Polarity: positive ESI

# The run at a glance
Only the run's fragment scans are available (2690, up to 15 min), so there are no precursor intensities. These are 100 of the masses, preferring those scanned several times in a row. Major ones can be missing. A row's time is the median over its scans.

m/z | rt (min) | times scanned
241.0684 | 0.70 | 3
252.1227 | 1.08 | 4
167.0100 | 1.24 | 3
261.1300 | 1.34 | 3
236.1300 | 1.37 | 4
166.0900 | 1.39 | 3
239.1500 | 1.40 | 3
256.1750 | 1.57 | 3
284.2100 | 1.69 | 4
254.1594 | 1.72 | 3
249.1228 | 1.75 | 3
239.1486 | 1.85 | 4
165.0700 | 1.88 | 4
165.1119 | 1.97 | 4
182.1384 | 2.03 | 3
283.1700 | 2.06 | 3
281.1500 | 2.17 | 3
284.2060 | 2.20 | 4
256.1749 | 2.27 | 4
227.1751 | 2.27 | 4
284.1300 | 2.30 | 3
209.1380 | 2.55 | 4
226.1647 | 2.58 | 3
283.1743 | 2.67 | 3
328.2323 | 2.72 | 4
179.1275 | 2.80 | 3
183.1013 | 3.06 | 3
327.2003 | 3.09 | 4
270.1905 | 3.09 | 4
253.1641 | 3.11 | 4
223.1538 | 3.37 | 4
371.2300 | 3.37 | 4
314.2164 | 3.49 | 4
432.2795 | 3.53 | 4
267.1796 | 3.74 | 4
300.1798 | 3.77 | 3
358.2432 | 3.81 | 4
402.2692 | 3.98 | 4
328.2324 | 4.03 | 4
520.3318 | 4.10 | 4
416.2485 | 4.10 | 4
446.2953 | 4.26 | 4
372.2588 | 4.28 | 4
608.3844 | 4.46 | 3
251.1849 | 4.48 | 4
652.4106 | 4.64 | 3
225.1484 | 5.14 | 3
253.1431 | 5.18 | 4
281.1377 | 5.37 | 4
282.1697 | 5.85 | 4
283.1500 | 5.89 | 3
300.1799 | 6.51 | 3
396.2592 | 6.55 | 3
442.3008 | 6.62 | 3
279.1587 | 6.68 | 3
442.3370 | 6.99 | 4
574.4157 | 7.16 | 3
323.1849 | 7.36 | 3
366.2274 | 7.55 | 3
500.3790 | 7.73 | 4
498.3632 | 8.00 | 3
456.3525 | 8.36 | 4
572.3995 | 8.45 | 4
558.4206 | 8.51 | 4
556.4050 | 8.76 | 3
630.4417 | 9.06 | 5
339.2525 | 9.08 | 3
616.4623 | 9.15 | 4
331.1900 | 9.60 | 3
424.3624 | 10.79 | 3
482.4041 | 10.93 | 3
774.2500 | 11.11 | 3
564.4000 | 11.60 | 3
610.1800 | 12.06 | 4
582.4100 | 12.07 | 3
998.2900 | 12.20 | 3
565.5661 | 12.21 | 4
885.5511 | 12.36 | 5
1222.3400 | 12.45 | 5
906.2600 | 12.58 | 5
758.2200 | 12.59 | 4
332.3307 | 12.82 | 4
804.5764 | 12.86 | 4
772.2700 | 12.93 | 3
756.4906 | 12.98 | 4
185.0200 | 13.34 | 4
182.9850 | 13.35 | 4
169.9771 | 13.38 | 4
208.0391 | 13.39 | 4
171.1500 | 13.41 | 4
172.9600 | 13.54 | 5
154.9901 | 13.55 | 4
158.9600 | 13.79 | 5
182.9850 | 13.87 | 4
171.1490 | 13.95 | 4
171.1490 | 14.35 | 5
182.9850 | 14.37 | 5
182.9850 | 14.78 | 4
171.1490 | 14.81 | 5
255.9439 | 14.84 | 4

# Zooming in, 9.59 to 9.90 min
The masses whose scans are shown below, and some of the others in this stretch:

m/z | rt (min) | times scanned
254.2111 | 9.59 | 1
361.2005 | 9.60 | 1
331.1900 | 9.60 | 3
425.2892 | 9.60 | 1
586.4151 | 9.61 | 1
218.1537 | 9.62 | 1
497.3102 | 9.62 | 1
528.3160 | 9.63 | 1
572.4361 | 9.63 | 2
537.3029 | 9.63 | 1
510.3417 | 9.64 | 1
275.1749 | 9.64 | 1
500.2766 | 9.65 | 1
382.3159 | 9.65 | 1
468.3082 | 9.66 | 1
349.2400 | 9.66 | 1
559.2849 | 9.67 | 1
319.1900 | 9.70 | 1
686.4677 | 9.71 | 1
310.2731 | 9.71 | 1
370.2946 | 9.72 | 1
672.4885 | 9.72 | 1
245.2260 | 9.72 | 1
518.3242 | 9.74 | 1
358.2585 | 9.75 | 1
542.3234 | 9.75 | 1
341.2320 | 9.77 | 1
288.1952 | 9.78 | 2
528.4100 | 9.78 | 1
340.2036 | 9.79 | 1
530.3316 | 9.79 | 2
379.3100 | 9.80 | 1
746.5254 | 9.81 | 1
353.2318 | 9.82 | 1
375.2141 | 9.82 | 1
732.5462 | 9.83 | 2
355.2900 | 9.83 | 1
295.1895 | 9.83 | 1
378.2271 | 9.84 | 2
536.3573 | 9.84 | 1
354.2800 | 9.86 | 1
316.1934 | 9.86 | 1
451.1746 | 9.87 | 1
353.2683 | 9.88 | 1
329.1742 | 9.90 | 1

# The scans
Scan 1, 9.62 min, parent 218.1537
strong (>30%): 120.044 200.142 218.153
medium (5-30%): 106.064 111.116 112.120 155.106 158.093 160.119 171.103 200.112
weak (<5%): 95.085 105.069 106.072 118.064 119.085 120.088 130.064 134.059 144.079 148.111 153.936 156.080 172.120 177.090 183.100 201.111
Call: Assigned product ions: 200.142 C14H18N+, 120.044 C7H6NO+, 111.116 C8H15+, 106.064 C7H8N+. Ion C14H20NO+, likely [M+H]+ of C14H19NO; structure open.

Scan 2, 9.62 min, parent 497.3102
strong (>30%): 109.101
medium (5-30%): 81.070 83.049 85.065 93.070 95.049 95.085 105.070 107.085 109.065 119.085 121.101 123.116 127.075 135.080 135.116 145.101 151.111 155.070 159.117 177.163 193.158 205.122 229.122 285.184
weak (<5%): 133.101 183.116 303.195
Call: Fragments: 109.101 C8H13+, 95.049 C6H7O+. Ion C27H45O8+, likely [M+H]+ of C27H44O8; structure open.

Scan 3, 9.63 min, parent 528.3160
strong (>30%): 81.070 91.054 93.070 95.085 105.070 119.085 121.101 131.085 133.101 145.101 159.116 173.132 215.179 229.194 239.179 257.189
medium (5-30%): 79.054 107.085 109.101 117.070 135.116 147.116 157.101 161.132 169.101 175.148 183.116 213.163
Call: Assigned product ions: 239.179 C18H23+, 215.179 C16H23+, 173.132 C13H17+, 131.085 C10H11+, 119.085 C9H11+, 105.070 C8H9+. Ion formula probably C27H46NO9+.

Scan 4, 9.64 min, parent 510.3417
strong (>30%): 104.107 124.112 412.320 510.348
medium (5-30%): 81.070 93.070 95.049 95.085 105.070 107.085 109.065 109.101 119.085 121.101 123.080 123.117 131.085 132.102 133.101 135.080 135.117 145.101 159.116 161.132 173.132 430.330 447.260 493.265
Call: Tentative formulas, best first: C28H48NO7+ 0.88. Under C28H48NO7+: assigned product ions: 412.320 C27H42NO2+, 132.102 C6H14NO2+, 124.112 C8H14N+, 109.101 C8H13+, 107.085 C8H11+, 104.107 C5H14NO+.

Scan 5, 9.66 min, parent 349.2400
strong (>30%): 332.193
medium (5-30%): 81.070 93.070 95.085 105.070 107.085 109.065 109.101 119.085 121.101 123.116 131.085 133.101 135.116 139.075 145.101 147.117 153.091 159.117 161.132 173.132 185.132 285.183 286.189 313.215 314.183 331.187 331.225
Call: Fragments with one fitting formula: 119.085 C9H11+, 107.085 C8H11+, 95.085 C7H11+, 93.070 C7H9+, 81.070 C6H9+.

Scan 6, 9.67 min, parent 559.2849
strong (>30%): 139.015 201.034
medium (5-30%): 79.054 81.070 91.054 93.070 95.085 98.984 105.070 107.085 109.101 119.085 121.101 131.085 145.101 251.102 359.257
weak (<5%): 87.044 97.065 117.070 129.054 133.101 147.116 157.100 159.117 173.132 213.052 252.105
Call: Ion formula probably C28H48O7PS+.

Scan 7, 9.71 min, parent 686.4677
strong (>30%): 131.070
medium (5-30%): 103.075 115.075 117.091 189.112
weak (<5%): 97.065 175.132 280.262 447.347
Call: Peaks explained: 189.112 C9H17O4+, 131.070 C6H11O3+, 117.091 C6H13O2+, 115.075 C6H11O2+, 103.075 C5H11O2+, 97.065 C6H9O+. Ion formula probably C33H68NO13+.

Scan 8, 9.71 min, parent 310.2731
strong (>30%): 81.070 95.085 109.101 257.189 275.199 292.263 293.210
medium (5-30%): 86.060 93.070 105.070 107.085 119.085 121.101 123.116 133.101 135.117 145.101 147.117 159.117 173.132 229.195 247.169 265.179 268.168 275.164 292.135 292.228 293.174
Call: Assigned ions: 95.085 C7H11+, 81.070 C6H9+. Ion formula probably C19H36NO2+.
Structure candidates for C19H32O2 [M+NH4]+, most likely first: Androstane-3,17-diol, CC12CCC3C(CCC4CC(O)CCC43C)C1CCC2O (10%); not listed (90%)

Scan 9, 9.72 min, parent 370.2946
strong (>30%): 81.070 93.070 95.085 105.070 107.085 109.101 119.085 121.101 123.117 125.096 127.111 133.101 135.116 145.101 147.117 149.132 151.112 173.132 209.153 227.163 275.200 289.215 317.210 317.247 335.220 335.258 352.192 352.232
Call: Fragments: 317.247 C21H33O2+, 109.101 C8H13+, 95.085 C7H11+. Ion formula probably C21H40NO4+.

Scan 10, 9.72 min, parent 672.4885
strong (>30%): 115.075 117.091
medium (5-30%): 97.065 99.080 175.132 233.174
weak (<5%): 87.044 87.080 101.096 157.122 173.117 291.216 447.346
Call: Fragment formulas: 175.132 C9H19O3+, 117.091 C6H13O2+, 115.075 C6H11O2+. Ion C33H70NO12+, likely [M+NH4]+ of C33H66O12; structure open.
Structure candidates for C33H66O12 [M+NH4]+, most likely first: CC(O)COC(C)COC(C)COC(C)COC(C)COC(C)COC(C)COC(C)COC(C)COC(C)COCC1CO1 (in silico) (13%); not listed (87%)

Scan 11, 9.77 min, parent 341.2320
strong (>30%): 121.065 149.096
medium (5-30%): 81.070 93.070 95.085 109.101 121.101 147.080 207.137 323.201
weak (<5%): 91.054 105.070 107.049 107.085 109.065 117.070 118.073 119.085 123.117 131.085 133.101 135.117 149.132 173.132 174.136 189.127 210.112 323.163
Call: Peaks explained: 207.137 C13H19O2+, 149.096 C10H13O+, 121.065 C8H9O+, 95.085 C7H11+, 93.070 C7H9+, 81.070 C6H9+. Ion formula probably C19H33O5+.

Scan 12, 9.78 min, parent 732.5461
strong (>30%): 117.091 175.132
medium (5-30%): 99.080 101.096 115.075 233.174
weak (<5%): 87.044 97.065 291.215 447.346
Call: Peaks explained: 233.174 C12H25O4+, 175.132 C9H19O3+, 117.091 C6H13O2+, 115.075 C6H11O2+. Likely PPG (12), CC(O)COC(C)COC(C)COC(C)COC(C)COC(C)COC(C)COC(C)COC(C)COC(C)COC(C)COC(C)CO (C36H74O13, [M+NH4]+).
Structure candidates for C36H74O13 [M+NH4]+, most likely first: PPG (12), CC(O)COC(C)COC(C)COC(C)COC(C)COC(C)COC(C)COC(C)COC(C)COC(C)COC(C)COC(C)CO (89%); not listed (11%)

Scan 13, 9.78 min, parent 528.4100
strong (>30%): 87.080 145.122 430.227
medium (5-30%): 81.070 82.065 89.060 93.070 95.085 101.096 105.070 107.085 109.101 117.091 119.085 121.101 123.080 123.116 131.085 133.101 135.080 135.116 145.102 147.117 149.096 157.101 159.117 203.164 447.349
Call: Fragments: 145.122 C8H17O2+, 117.091 C6H13O2+, 95.085 C7H11+, 87.080 C5H11O+. [M+NH4]+ of C26H54O9; a weak lead is CCOCC(C)OCC(C)OCC(C)OCC(C)OCC(C)OCC(C)OCC(C)OCC(C)O or something close to it.
Structure candidates for C26H54O9 [M+NH4]+, most likely first: CCOCC(C)OCC(C)OCC(C)OCC(C)OCC(C)OCC(C)OCC(C)OCC(C)O (34%); CCOC(C)COC(C)COC(C)COC(C)COC(C)COC(C)COC(C)COC(C)CO (11%); CCC(C)C(O)OCCCOCCCOCCCOCCCOCCCOCCCOCCCO (4%); not listed (51%)

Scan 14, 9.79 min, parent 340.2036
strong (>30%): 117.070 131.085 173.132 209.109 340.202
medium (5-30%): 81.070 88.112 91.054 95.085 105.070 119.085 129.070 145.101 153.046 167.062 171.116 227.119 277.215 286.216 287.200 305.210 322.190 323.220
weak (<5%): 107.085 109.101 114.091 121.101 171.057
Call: Ion C19H31ClNO2+, likely [M+H]+ of C19H30ClNO2; structure open.

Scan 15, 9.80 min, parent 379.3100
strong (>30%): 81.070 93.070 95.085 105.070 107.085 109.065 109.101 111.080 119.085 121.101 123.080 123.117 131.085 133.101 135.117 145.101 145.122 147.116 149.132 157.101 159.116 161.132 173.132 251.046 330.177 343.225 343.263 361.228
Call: Tentative formulas, best first: C26H39N2+ 0.26. Fragments with one fitting formula: 119.085 C9H11+, 109.101 C8H13+, 107.085 C8H11+, 95.085 C7H11+, 81.070 C6H9+.

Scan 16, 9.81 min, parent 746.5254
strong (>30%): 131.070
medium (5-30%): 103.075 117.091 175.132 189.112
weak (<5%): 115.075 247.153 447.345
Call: Ion C36H76NO14+, likely [M+NH4]+ of C36H72O14; structure open.
Structure candidates for C36H72O14 [M+NH4]+, most likely first: CC(O)COC(C)COC(C)COC(C)COC(C)COC(C)COC(C)COC(C)COC(C)COC(C)COC(C)COC(C)C(=O)O (in silico) (10%); CC(O)COC(C)COC(C)COC(C)COC(C)COC(C)COC(C)COC(C)COC(C)COC(C)COC(C)COCCC(=O)O (5%); not listed (85%)

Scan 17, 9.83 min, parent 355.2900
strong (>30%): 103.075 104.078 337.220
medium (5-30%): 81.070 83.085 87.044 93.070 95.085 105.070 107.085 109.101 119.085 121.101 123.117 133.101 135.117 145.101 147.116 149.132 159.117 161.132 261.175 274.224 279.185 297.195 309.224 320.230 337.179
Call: Fragments with one fitting formula: 109.101 C8H13+, 107.085 C8H11+, 103.075 C5H11O2+, 95.085 C7H11+, 81.070 C6H9+.

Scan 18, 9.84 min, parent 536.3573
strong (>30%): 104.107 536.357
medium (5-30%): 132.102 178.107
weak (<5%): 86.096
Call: Ion formula C30H50NO7+; adduct and structure open. This scan alone may not settle the call.

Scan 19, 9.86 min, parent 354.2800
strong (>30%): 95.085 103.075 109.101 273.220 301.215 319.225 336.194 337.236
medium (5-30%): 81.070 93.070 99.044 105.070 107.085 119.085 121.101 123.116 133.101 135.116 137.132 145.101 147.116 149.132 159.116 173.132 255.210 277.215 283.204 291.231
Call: Fragments with one fitting formula: 119.085 C9H11+, 109.101 C8H13+, 107.085 C8H11+, 103.075 C5H11O2+, 95.085 C7H11+.

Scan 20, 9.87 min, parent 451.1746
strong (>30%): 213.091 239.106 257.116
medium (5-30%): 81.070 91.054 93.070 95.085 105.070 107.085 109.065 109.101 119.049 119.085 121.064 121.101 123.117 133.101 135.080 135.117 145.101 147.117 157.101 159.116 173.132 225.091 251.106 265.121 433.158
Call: Tentative formulas, best first: C26H27O7+ 0.86. Under C26H27O7+: fragments: 257.116 C16H17O3+, 239.106 C16H15O2+.

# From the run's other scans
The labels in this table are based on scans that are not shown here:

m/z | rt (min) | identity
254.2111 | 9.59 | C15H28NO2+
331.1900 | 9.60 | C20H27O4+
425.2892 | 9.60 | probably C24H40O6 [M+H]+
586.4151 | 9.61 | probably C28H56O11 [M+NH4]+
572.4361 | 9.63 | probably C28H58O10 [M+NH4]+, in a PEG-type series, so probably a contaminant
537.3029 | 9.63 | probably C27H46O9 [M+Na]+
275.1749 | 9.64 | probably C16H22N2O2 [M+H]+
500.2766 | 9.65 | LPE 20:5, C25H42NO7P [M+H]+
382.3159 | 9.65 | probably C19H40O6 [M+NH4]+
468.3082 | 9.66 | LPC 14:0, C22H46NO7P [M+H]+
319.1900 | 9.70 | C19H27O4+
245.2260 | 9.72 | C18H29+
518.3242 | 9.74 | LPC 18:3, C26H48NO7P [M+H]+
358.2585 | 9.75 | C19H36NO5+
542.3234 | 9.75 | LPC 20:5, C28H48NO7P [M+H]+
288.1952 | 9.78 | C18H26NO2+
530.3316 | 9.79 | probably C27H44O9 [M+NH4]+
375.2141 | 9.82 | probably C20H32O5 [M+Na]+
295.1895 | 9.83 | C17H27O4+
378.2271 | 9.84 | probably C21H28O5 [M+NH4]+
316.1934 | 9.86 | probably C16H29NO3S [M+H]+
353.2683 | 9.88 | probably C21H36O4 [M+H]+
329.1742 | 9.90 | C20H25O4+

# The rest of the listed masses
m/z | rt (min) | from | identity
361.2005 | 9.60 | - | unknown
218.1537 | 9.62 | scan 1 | probably C14H19NO [M+H]+
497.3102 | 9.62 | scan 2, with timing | probably [M+H-H2O]+ of the molecule that gives 537.3029 (C27H46O9)
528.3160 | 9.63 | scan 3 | tentatively C27H46NO9+
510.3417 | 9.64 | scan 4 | unknown
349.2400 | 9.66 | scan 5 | unknown
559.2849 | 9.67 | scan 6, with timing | tentatively C28H48O7PS+, though it may just be [M+2Na-H]+ of the molecule that gives 537.3029 (C27H46O9)
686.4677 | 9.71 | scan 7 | tentatively C33H68NO13+
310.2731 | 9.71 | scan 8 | tentatively C19H36NO2+
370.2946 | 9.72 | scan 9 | tentatively C21H40NO4+
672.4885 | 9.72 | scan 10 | probably C33H66O12 [M+NH4]+
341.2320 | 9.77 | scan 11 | tentatively C19H33O5+
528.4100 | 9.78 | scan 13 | tentatively CCOCC(C)OCC(C)OCC(C)OCC(C)OCC(C)OCC(C)OCC(C)OCC(C)O or an isomer, C26H54O9 [M+NH4]+, usually a lab contaminant
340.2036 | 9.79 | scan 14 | probably C19H30ClNO2 [M+H]+
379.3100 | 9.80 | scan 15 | unknown
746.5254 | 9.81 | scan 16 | probably C36H72O14 [M+NH4]+
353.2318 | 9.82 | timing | probably [M+H]+ of the molecule that gives 375.2141 (C20H32O5)
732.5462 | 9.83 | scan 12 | likely PPG (12), C36H74O13 [M+NH4]+, usually a lab contaminant
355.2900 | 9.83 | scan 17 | unknown
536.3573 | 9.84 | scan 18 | probably C30H50NO7+
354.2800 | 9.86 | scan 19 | unknown
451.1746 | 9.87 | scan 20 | unknown

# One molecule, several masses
- At 9.63 min, 2 masses probably come from one molecule, C27H46O9: 537.3029 [M+Na]+ and 497.3102 [M+H-H2O]+.
- At 9.82 min, 2 masses probably come from one molecule, C20H32O5: 375.2141 [M+Na]+ and 353.2318 [M+H]+.